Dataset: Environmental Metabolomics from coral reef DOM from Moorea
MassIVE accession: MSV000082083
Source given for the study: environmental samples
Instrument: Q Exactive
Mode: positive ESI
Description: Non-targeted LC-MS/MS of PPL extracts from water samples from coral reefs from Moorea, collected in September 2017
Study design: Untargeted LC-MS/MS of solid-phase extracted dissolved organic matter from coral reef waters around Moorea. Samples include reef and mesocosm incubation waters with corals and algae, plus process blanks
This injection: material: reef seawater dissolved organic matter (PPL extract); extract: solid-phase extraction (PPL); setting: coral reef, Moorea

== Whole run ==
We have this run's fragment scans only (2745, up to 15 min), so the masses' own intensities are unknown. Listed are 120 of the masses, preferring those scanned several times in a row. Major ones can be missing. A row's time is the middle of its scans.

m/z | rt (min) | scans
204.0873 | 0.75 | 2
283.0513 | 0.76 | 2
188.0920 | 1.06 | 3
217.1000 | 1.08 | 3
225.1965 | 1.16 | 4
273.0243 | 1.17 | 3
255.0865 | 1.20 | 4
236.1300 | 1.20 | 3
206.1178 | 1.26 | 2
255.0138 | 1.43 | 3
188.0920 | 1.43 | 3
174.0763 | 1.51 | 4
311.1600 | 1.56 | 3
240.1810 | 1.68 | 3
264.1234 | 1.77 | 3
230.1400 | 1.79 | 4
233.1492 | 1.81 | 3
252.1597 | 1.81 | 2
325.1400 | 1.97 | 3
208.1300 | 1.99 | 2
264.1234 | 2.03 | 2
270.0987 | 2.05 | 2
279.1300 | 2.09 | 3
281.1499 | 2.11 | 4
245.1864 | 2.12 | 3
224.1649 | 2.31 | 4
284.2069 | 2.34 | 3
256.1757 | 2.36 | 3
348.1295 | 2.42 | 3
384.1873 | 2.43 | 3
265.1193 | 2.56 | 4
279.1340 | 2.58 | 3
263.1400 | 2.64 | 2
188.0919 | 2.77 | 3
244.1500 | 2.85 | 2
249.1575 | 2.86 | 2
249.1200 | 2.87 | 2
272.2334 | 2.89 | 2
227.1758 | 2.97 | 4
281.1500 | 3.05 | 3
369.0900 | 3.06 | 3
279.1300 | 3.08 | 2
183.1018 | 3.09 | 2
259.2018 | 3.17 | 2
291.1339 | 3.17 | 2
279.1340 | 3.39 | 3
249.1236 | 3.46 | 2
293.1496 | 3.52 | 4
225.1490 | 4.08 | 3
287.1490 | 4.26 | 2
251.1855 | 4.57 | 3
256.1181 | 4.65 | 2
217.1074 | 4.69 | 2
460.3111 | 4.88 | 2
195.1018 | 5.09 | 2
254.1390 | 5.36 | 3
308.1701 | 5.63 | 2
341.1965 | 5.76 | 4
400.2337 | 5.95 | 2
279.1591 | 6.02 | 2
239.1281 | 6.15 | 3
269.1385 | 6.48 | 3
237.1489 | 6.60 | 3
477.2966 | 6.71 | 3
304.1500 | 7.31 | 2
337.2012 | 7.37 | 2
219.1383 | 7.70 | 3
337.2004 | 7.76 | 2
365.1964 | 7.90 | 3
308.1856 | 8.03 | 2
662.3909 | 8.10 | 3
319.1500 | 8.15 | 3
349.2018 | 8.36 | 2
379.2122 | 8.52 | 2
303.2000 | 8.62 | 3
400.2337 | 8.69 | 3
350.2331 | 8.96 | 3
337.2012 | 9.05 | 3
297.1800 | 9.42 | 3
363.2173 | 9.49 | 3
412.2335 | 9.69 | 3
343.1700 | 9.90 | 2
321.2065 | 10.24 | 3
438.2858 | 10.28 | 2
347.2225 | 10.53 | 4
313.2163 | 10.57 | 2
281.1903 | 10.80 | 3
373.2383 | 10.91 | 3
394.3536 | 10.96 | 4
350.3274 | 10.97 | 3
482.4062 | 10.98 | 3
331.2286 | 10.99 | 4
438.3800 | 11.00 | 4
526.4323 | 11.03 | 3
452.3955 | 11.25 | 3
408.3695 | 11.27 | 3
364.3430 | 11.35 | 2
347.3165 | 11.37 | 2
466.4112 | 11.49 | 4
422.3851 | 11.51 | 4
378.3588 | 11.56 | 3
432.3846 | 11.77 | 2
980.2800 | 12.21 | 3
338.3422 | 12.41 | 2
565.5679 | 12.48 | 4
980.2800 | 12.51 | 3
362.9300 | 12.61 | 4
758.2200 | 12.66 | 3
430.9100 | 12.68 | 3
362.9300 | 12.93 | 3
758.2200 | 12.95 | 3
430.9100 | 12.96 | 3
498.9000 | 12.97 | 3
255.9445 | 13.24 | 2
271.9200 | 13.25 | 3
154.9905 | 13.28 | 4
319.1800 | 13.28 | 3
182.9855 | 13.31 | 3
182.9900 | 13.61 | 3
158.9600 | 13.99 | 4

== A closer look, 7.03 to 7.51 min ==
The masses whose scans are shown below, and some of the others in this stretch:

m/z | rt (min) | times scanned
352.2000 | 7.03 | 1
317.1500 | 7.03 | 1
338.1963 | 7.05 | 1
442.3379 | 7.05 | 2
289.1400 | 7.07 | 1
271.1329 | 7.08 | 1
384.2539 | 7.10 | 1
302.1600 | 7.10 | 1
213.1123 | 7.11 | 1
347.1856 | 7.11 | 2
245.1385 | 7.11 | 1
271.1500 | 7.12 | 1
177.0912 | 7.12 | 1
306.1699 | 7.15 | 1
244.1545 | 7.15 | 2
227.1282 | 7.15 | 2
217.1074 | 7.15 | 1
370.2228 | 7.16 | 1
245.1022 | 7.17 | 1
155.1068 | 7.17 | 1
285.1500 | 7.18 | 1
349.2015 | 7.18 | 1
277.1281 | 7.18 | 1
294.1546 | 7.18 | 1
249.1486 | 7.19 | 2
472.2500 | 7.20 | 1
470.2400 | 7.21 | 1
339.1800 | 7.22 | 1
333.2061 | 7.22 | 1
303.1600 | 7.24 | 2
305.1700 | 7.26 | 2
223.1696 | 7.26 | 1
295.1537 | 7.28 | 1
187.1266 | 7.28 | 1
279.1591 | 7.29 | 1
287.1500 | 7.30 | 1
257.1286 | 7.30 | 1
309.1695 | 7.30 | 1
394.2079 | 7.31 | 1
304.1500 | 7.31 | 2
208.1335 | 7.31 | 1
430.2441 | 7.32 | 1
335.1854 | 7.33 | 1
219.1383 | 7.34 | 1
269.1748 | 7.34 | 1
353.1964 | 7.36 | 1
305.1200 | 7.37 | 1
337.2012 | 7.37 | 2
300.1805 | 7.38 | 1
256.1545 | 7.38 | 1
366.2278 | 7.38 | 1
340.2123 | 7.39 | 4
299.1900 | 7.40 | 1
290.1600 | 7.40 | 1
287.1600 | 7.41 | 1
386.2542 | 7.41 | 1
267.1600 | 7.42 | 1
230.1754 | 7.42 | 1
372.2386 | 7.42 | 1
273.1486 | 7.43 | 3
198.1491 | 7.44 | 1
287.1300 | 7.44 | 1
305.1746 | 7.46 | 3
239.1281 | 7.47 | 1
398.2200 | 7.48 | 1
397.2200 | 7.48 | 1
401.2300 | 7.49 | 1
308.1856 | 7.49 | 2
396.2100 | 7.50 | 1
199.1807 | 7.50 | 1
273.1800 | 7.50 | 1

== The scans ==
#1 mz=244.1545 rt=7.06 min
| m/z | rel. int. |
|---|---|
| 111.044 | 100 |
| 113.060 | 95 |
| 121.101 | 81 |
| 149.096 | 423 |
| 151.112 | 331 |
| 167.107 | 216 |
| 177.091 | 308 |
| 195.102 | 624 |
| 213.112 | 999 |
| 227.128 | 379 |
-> Composition C12H22NO4+; not identified further.
Peak assignments:
  111.044 C6H7O2+
  113.060 C6H9O2+
  121.101 C9H13+
  149.096 C10H13O+
  151.112 C10H15O+ (loss of C2H7NO3)
  167.107 C10H15O2+ (loss of C2H7NO2)
  177.091 C11H13O2+
  195.102 C11H15O3+
  213.112 C11H17O4+ (loss of CH5N)
  227.128 C12H19O4+ (loss of NH3)

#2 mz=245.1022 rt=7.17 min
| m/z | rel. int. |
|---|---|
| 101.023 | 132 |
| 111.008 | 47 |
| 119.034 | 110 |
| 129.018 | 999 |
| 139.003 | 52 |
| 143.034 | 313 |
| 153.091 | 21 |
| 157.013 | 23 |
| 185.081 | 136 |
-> Composition C11H17O6+; not identified further. Likely class: Carboxylic acids and derivatives.
Peak assignments:
  101.023 C4H5O3+
  111.008 C5H3O3+
  119.034 C4H7O4+
  129.018 C5H5O4+
  143.034 C6H7O4+
  185.081 C9H13O4+ (loss of C2H4O2)

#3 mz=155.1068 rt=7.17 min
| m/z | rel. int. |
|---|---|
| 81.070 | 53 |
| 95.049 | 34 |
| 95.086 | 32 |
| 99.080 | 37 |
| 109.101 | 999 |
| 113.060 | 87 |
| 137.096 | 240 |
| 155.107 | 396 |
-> Composition C9H15O2+; not identified further.
Peak assignments:
  81.070 C6H9+ (loss of C3H6O2)
  109.101 C8H13+ (loss of CH2O2)
  113.060 C6H9O2+ (loss of C3H6)
  137.096 C9H13O+ (loss of H2O)
  155.107 C9H15O2+ precursor

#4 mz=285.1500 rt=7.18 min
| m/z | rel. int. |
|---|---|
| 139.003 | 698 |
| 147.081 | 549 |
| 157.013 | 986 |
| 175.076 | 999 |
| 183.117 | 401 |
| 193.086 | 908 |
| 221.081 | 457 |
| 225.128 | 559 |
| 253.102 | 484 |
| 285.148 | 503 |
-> Tentative composition C18H21O3+.
Peak assignments:
  147.081 C10H11O+
  175.076 C11H11O2+
  183.117 C14H15+
  193.086 C11H13O3+ (loss of C7H8)
  225.128 C16H17O+ (loss of C2H4O2)
  285.148 C18H21O3+ precursor

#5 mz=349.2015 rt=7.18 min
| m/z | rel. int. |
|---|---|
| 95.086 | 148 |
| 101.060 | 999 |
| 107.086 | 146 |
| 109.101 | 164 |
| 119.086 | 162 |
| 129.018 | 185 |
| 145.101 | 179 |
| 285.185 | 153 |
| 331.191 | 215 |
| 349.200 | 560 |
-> C20H29O5+; most likely C20H28O5 as [M+H]+. No structure assigned.
Peak assignments:
  95.086 C7H11+
  101.060 C5H9O2+
  107.086 C8H11+
  109.101 C8H13+
  119.086 C9H11+
  129.018 C5H5O4+
  285.185 C19H25O2+ (loss of CH2O2 + H2O)
  331.191 C20H27O4+ (loss of H2O)
  349.200 C20H29O5+ precursor

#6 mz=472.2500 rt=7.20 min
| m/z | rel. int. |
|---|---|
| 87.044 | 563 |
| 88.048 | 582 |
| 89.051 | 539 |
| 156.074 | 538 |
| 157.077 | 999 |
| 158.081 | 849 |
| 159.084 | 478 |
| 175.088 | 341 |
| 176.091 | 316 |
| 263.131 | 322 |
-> Low-mass fragments fit 87.044 C4H7O2+.

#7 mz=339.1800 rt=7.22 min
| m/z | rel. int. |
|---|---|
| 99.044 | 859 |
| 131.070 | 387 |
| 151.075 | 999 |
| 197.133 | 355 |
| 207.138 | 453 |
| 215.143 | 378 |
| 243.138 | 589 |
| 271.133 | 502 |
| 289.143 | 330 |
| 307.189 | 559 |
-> C18H27O6+; most likely C18H26O6 as [M+H]+. No structure assigned.
Peak assignments:
  99.044 C5H7O2+
  131.070 C6H11O3+
  151.075 C9H11O2+
  197.133 C15H17+
  207.138 C13H19O2+
  215.143 C15H19O+
  243.138 C16H19O2+
  271.133 C17H19O3+
  289.143 C17H21O4+

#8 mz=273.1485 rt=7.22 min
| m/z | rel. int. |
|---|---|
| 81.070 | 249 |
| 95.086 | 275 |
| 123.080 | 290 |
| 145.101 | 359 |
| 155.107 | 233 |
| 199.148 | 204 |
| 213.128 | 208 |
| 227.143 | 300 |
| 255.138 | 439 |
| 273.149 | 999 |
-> Composition C17H21O3+; not identified further.
Peak assignments:
  81.070 C6H9+
  95.086 C7H11+
  123.080 C8H11O+
  155.107 C9H15O2+
  199.148 C15H19+ (loss of C2H2O3)
  213.128 C15H17O+ (loss of C2H4O2)
  227.143 C16H19O+ (loss of CH2O2)
  255.138 C17H19O2+ (loss of H2O)
  273.149 C17H21O3+ precursor

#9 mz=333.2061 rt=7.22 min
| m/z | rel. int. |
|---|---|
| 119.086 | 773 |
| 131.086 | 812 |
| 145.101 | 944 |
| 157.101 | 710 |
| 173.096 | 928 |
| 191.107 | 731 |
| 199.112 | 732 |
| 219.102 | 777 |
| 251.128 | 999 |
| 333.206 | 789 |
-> Composition C20H29O4+; not identified further.
Peak assignments:
  119.086 C9H11+
  157.101 C12H13+
  173.096 C12H13O+
  191.107 C12H15O2+
  199.112 C14H15O+
  219.102 C13H15O3+
  251.128 C14H19O4+ (loss of C6H10)
  333.206 C20H29O4+ precursor

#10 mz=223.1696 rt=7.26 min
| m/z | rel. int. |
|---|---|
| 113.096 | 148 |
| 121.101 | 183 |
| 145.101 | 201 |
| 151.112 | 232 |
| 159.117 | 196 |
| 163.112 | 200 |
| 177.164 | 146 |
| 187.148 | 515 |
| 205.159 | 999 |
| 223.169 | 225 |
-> C14H23O2+; most likely C14H22O2 as [M+H]+. No structure assigned.
Peak assignments:
  113.096 C7H13O+
  121.101 C9H13+
  151.112 C10H15O+ (loss of C4H8O)
  159.117 C12H15+
  163.112 C11H15O+ (loss of C3H8O)
  177.164 C13H21+ (loss of CH2O2)
  187.148 C14H19+ (loss of 2 H2O)
  205.159 C14H21O+ (loss of H2O)
  223.169 C14H23O2+ precursor

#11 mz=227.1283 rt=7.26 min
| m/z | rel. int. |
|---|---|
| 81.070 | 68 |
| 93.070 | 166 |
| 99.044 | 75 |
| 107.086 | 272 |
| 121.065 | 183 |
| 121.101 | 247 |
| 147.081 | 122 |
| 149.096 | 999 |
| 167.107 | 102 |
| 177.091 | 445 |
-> Composition C12H19O4+; not identified further.
Peak assignments:
  81.070 C6H9+
  93.070 C7H9+
  99.044 C5H7O2+
  107.086 C8H11+
  121.065 C8H9O+
  121.101 C9H13+
  147.081 C10H11O+
  149.096 C10H13O+ (loss of C2H6O3)
  167.107 C10H15O2+ (loss of C2H4O2)
  177.091 C11H13O2+

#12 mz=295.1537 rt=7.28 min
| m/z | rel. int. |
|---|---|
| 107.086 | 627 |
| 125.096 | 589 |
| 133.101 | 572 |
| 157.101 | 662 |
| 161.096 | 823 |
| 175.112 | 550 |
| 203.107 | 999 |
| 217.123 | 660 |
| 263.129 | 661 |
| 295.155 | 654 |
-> Tentative composition C16H23O5+. A better scan would help confirm this.
Peak assignments:
  107.086 C8H11+
  125.096 C8H13O+
  133.101 C10H13+
  157.101 C12H13+
  161.096 C11H13O+
  175.112 C12H15O+
  203.107 C13H15O2+ (loss of C3H8O3)
  217.123 C14H17O2+ (loss of C2H6O3)
  263.129 C15H19O4+ (loss of CH4O)
  295.155 C16H23O5+ precursor

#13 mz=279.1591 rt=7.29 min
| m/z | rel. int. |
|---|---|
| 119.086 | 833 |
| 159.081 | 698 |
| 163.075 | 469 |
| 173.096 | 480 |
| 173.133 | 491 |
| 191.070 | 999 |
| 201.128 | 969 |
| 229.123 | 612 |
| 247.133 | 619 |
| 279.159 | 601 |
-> Composition C16H23O4+; not identified further.
Peak assignments:
  119.086 C9H11+
  159.081 C11H11O+
  163.075 C10H11O2+
  173.096 C12H13O+
  173.133 C13H17+
  191.070 C11H11O3+ (loss of C5H12O)
  201.128 C14H17O+ (loss of C2H6O3)
  229.123 C15H17O2+
  247.133 C15H19O3+ (loss of CH4O)
  279.159 C16H23O4+ precursor

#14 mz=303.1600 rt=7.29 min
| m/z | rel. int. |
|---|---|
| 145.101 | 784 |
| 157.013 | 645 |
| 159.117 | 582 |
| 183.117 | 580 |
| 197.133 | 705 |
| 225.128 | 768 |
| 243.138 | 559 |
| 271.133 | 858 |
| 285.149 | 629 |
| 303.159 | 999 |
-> Tentative composition C18H23O4+.
Peak assignments:
  159.117 C12H15+
  183.117 C14H15+
  197.133 C15H17+
  225.128 C16H17O+ (loss of C2H6O3)
  243.138 C16H19O2+ (loss of C2H4O2)
  271.133 C17H19O3+ (loss of CH4O)
  285.149 C18H21O3+ (loss of H2O)
  303.159 C18H23O4+ precursor

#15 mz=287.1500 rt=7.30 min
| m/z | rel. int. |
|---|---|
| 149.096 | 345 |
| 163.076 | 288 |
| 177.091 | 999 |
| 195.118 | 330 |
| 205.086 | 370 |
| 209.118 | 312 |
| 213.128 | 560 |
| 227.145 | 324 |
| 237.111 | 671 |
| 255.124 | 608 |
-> Tentative composition C14H23O6+. Another ion of the same compound would help confirm this.
Peak assignments:
  149.096 C10H13O+
  177.091 C11H13O2+
  205.086 C12H13O3+
  209.118 C12H17O3+ (loss of C2H6O3)
  255.124 C13H19O5+ (loss of CH4O)

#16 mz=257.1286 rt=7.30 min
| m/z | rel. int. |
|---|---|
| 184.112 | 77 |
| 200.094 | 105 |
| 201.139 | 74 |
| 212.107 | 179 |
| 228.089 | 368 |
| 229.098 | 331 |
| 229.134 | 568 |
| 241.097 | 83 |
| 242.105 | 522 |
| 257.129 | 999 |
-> Composition C15H17N2O2+; not identified further.
Peak assignments:
  184.112 C13H14N+ (loss of C2H3NO2)
  200.094 C12H12N2O+•
  201.139 C13H17N2+ (loss of C2O2)
  212.107 C14H14NO+ (loss of CH3NO)
  228.089 C13H12N2O2+•
  229.098 C13H13N2O2+ (loss of C2H4)
  229.134 C14H17N2O+ (loss of CO)
  241.097 C14H13N2O2+ (loss of CH4)
  242.105 C14H14N2O2+•
  257.129 C15H17N2O2+ precursor

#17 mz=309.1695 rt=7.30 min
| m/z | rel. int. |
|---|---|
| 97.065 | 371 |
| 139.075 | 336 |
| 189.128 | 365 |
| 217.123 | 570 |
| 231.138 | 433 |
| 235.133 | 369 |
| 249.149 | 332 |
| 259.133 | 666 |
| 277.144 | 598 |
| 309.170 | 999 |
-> Composition C17H25O5+; not identified further.
Peak assignments:
  97.065 C6H9O+
  139.075 C8H11O2+
  189.128 C13H17O+
  217.123 C14H17O2+ (loss of C3H8O3)
  231.138 C15H19O2+ (loss of C2H6O3)
  235.133 C14H19O3+ (loss of C3H6O2)
  249.149 C15H21O3+ (loss of C2H4O2)
  259.133 C16H19O3+
  277.144 C16H21O4+ (loss of CH4O)
  309.170 C17H25O5+ precursor

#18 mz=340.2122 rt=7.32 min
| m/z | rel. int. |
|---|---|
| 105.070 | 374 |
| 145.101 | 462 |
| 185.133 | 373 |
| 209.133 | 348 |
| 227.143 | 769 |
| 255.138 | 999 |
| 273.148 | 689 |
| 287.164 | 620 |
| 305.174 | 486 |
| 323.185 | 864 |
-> C18H30NO5+; most likely C18H26O5 as [M+NH4]+. No structure assigned.
Peak assignments:
  105.070 C8H9+
  185.133 C14H17+
  209.133 C16H17+
  227.143 C16H19O+
  255.138 C17H19O2+
  273.148 C17H21O3+
  287.164 C18H23O3+ (loss of 2 H2O + NH3)
  323.185 C18H27O5+ (loss of NH3)

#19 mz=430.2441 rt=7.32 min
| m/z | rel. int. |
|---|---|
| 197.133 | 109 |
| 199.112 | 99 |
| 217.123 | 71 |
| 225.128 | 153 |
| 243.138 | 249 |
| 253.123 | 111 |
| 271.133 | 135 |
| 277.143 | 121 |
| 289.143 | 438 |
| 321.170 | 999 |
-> C21H36NO8+; most likely C21H32O8 as [M+NH4]+. No structure assigned.
Peak assignments:
  197.133 C15H17+
  199.112 C14H15O+
  217.123 C14H17O2+
  225.128 C16H17O+
  321.170 C18H25O5+

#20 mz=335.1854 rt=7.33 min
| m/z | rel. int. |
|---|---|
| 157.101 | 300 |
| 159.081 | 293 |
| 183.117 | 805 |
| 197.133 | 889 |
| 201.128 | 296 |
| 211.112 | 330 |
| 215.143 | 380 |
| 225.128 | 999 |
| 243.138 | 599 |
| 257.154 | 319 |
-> Composition C19H27O5+; not identified further.
Peak assignments:
  157.101 C12H13+
  159.081 C11H11O+
  183.117 C14H15+
  197.133 C15H17+
  201.128 C14H17O+
  215.143 C15H19O+
  225.128 C16H17O+
  243.138 C16H19O2+ (loss of C3H8O3)
  257.154 C17H21O2+ (loss of C2H6O3)

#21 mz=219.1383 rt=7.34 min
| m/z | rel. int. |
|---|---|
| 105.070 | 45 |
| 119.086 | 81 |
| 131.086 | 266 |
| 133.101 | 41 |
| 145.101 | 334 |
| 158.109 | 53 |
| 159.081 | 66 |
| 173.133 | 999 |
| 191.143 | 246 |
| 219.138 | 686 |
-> Composition C14H19O2+; not identified further.
Peak assignments:
  105.070 C8H9+
  119.086 C9H11+
  133.101 C10H13+ (loss of C4H6O2)
  159.081 C11H11O+ (loss of C3H8O)
  173.133 C13H17+ (loss of CH2O2)
  191.143 C13H19O+ (loss of CO)
  219.138 C14H19O2+ precursor

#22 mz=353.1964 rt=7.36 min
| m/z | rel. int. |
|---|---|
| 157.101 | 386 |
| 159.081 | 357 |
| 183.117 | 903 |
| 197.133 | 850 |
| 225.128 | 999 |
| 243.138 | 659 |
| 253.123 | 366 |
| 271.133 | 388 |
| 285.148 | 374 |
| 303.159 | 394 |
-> C19H29O6+; most likely C19H28O6 as [M+H]+. No structure assigned.
Peak assignments:
  157.101 C12H13+
  159.081 C11H11O+
  183.117 C14H15+
  225.128 C16H17O+
  243.138 C16H19O2+
  253.123 C17H17O2+
  271.133 C17H19O3+
  285.148 C18H21O3+
  303.159 C18H23O4+

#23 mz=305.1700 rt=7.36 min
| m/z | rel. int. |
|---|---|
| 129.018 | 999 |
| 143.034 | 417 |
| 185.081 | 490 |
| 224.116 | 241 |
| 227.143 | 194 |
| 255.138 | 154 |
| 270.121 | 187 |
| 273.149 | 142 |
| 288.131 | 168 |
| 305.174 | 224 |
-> Low-mass fragments fit 143.034 C6H7O4+, 129.018 C5H5O4+.

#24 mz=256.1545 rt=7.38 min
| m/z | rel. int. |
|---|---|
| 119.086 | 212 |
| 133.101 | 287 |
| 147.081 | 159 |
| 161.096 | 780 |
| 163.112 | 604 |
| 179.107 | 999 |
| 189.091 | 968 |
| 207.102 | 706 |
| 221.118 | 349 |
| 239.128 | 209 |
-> Composition C13H22NO4+; not identified further.
Peak assignments:
  119.086 C9H11+
  133.101 C10H13+
  147.081 C10H11O+
  161.096 C11H13O+
  163.112 C11H15O+ (loss of C2H7NO3)
  179.107 C11H15O2+ (loss of C2H7NO2)
  189.091 C12H13O2+
  207.102 C12H15O3+
  221.118 C13H17O3+ (loss of H2O + NH3)
  239.128 C13H19O4+ (loss of NH3)

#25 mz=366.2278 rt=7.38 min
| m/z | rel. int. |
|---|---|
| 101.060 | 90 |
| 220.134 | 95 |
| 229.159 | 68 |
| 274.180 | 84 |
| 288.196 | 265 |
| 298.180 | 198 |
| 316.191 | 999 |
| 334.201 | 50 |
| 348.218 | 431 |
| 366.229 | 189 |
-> Composition C20H32NO5+; not identified further.
Peak assignments:
  101.060 C5H9O2+
  220.134 C13H18NO2+
  229.159 C16H21O+
  274.180 C17H24NO2+ (loss of C3H8O3)
  288.196 C18H26NO2+ (loss of C2H6O3)
  298.180 C19H24NO2+
  316.191 C19H26NO3+
  334.201 C19H28NO4+ (loss of CH4O)
  348.218 C20H30NO4+ (loss of H2O)
  366.229 C20H32NO5+ precursor

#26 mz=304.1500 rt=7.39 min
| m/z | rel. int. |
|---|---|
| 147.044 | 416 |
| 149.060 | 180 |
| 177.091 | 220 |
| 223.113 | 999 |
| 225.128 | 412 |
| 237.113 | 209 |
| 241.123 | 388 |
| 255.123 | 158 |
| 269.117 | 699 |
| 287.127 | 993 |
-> Unknown.

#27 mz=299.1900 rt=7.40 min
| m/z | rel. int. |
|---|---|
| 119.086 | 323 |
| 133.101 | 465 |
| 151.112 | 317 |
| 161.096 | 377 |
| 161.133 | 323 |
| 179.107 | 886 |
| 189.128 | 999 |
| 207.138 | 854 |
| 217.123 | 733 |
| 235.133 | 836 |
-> Low-mass fragments fit 161.133 C12H17+, 151.112 C10H15O+, 133.101 C10H13+, 119.086 C9H11+.

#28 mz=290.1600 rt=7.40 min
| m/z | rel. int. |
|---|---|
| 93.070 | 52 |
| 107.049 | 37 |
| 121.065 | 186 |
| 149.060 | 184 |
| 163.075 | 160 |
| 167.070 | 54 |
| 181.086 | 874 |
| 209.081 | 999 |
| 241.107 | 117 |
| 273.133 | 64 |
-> C13H24NO6+; most likely C13H20O6 as [M+NH4]+. No structure assigned.
Peak assignments:
  93.070 C7H9+
  121.065 C8H9O+
  149.060 C9H9O2+
  163.075 C10H11O2+
  181.086 C10H13O3+
  209.081 C11H13O4+
  241.107 C12H17O5+
  273.133 C13H21O6+ (loss of NH3)
Ranked candidates for C13H20O6 [M+NH4]+:
  trimethyl hept-4-ene-1,1,7-tricarboxylate, COC(=O)CCC=CCCC(C(=O)OC)C(=O)OC: 11%
  C=C(C(=O)OC)C(CCCCC(=O)OC)C(=O)OC (in silico): 3%
  other: 86%

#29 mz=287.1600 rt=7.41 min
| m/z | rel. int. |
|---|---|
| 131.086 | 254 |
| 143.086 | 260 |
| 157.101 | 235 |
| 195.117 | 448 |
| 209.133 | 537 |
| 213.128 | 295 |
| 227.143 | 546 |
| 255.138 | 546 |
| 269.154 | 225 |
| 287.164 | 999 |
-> No confident match or formula.

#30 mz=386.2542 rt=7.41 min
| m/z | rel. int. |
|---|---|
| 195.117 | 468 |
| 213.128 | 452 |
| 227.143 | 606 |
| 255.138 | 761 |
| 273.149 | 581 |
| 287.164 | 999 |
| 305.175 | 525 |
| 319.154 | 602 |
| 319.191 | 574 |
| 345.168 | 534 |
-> C20H36NO6+; most likely C20H32O6 as [M+NH4]+. No structure assigned.
Peak assignments:
  195.117 C15H15+
  255.138 C17H19O2+
  273.149 C17H21O3+
  287.164 C18H23O3+
  305.175 C18H25O4+
  319.191 C19H27O4+

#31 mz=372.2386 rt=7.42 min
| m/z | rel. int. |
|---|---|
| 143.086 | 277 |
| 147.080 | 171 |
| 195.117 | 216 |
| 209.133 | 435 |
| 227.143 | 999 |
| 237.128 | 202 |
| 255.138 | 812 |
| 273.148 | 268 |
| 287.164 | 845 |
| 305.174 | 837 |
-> C19H34NO6+; most likely C19H30O6 as [M+NH4]+. No structure assigned.
Peak assignments:
  143.086 C11H11+
  147.080 C10H11O+
  195.117 C15H15+
  209.133 C16H17+
  227.143 C16H19O+
  255.138 C17H19O2+
  273.148 C17H21O3+
  287.164 C18H23O3+
  305.174 C18H25O4+

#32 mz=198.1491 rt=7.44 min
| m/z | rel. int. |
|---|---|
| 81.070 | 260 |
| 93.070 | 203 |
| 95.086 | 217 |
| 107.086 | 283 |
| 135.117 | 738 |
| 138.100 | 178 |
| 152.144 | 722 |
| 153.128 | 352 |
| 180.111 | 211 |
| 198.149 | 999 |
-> Composition C11H20NO2+; not identified further.
Peak assignments:
  81.070 C6H9+
  93.070 C7H9+
  95.086 C7H11+
  107.086 C8H11+ (loss of C3H9NO2)
  135.117 C10H15+ (loss of CH5NO2)
  152.144 C10H18N+ (loss of CH2O2)
  153.128 C10H17O+ (loss of CH3NO)
  198.149 C11H20NO2+ precursor

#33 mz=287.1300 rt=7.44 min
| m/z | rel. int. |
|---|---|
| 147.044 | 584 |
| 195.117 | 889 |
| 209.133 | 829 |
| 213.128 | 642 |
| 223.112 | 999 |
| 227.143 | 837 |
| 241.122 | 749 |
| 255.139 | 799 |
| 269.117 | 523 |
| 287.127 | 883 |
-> Not annotated.

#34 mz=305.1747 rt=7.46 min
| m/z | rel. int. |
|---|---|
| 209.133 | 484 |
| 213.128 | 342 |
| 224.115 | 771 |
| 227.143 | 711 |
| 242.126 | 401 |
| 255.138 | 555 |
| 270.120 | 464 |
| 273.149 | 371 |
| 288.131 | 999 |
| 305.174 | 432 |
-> Probably not a sample metabolite as such: calcium adduct ion, CaC12H29N2O4+.

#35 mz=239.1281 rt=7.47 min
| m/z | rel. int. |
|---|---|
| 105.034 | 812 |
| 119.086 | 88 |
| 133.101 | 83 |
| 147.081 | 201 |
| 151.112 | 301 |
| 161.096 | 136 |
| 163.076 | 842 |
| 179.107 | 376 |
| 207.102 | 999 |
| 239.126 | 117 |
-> C13H19O4+; most likely C13H18O4 as [M+H]+. No structure assigned.
Peak assignments:
  105.034 C7H5O+
  119.086 C9H11+
  133.101 C10H13+
  147.081 C10H11O+ (loss of C3H8O3)
  151.112 C10H15O+ (loss of C3H4O3)
  161.096 C11H13O+ (loss of C2H6O3)
  163.076 C10H11O2+ (loss of C3H8O2)
  179.107 C11H15O2+ (loss of C2H4O2)
  207.102 C12H15O3+ (loss of CH4O)
  239.126 C13H19O4+ precursor

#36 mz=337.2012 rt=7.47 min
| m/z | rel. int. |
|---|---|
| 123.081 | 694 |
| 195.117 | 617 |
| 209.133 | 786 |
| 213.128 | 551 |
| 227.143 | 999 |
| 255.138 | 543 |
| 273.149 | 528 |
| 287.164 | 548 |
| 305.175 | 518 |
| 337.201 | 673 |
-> Elutes with scan 31, and together they fit one molecule, C19H30O6, as [M+NH4]+ there and [M+H-H2O]+ here. So this ion is probably C19H29O5+.
Peak assignments:
  123.081 C8H11O+
  209.133 C16H17+
  227.143 C16H19O+
  255.138 C17H19O2+
  273.149 C17H21O3+
  287.164 C18H23O3+
  305.175 C18H25O4+ (loss of CH4O)
  337.201 C19H29O5+ precursor

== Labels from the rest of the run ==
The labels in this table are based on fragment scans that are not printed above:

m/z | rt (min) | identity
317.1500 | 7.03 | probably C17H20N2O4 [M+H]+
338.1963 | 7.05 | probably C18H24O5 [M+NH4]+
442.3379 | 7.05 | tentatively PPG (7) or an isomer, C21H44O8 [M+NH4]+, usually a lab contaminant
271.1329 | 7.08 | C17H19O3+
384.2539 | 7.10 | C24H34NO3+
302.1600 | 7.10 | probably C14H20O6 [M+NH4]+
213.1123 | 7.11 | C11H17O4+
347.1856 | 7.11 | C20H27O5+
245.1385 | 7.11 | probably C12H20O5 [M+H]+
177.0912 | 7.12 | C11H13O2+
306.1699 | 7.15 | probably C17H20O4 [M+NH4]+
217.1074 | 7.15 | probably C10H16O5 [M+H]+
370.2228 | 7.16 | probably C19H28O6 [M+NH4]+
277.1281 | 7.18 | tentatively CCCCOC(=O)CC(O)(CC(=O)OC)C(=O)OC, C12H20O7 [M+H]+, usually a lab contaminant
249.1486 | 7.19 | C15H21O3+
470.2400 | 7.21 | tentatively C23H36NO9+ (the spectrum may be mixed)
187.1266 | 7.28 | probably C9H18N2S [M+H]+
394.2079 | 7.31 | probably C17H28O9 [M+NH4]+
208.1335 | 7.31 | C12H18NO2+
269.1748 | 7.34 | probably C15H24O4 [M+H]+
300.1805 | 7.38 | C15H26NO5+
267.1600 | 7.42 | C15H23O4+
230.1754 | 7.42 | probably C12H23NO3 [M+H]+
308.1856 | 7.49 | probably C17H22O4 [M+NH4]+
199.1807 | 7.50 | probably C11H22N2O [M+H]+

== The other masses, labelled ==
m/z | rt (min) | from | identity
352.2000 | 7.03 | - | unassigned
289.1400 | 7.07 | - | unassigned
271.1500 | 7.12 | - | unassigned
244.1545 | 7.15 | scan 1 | C12H22NO4+
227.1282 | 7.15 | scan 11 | C12H19O4+
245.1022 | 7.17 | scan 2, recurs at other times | C11H17O6+ (perhaps background, or a peak's tail)
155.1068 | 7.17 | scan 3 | C9H15O2+
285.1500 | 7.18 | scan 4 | tentatively C18H21O3+
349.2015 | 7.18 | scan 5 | probably C20H28O5 [M+H]+
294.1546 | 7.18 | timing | probably [M+NH4]+ of the molecule that gives 277.1281 (tentatively CCCCOC(=O)CC(O)(CC(=O)OC)C(=O)OC), usually a lab contaminant
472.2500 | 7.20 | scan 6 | unassigned
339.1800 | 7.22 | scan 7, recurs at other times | probably C18H26O6 [M+H]+ (perhaps background, or a peak's tail)
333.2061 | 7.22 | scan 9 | C20H29O4+
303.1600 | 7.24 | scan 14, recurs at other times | tentatively C18H23O4+ (perhaps background, or a peak's tail)
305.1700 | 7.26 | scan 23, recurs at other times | unassigned (perhaps background, or a peak's tail)
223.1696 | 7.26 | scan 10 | probably C14H22O2 [M+H]+
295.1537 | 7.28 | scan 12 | tentatively C16H23O5+
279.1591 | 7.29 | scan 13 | C16H23O4+
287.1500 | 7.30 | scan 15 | tentatively C14H23O6+
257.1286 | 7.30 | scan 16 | C15H17N2O2+
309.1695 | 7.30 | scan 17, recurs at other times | C17H25O5+ (perhaps background, or a peak's tail)
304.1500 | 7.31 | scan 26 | unassigned
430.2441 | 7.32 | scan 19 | probably C21H32O8 [M+NH4]+
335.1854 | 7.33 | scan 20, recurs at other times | C19H27O5+ (perhaps background, or a peak's tail)
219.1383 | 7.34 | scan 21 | C14H19O2+
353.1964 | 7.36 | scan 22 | probably C19H28O6 [M+H]+
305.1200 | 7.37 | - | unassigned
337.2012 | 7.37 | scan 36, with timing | probably [M+H-H2O]+ of the molecule that gives 372.2386 (C19H30O6)
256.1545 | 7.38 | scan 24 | C13H22NO4+
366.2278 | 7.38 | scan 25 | C20H32NO5+
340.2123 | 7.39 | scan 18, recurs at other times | probably C18H26O5 [M+NH4]+ (perhaps background, or a peak's tail)
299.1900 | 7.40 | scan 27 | unassigned
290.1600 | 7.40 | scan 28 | probably C13H20O6 [M+NH4]+
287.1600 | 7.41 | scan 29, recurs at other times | unassigned (perhaps background, or a peak's tail)
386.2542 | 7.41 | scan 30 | probably C20H32O6 [M+NH4]+
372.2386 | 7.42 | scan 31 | probably C19H30O6 [M+NH4]+
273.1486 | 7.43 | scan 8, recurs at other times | C17H21O3+ (perhaps background, or a peak's tail)
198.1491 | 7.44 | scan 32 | C11H20NO2+
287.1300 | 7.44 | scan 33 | unassigned
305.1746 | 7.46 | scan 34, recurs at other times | probably a calcium adduct ion (perhaps background, or a peak's tail)
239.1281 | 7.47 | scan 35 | probably C13H18O4 [M+H]+
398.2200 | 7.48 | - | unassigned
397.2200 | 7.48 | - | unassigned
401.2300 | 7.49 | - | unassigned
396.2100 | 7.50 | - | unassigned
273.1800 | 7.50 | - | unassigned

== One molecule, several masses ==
- At 7.18 min, 2 masses probably come from one molecule, tentatively CCCCOC(=O)CC(O)(CC(=O)OC)C(=O)OC (C12H20O7), usually a lab contaminant: 277.1281 [M+H]+ and 294.1546 [M+NH4]+.
- At 7.42 min, 2 masses probably come from one molecule, C19H30O6: 372.2386 [M+NH4]+ and 337.2012 [M+H-H2O]+.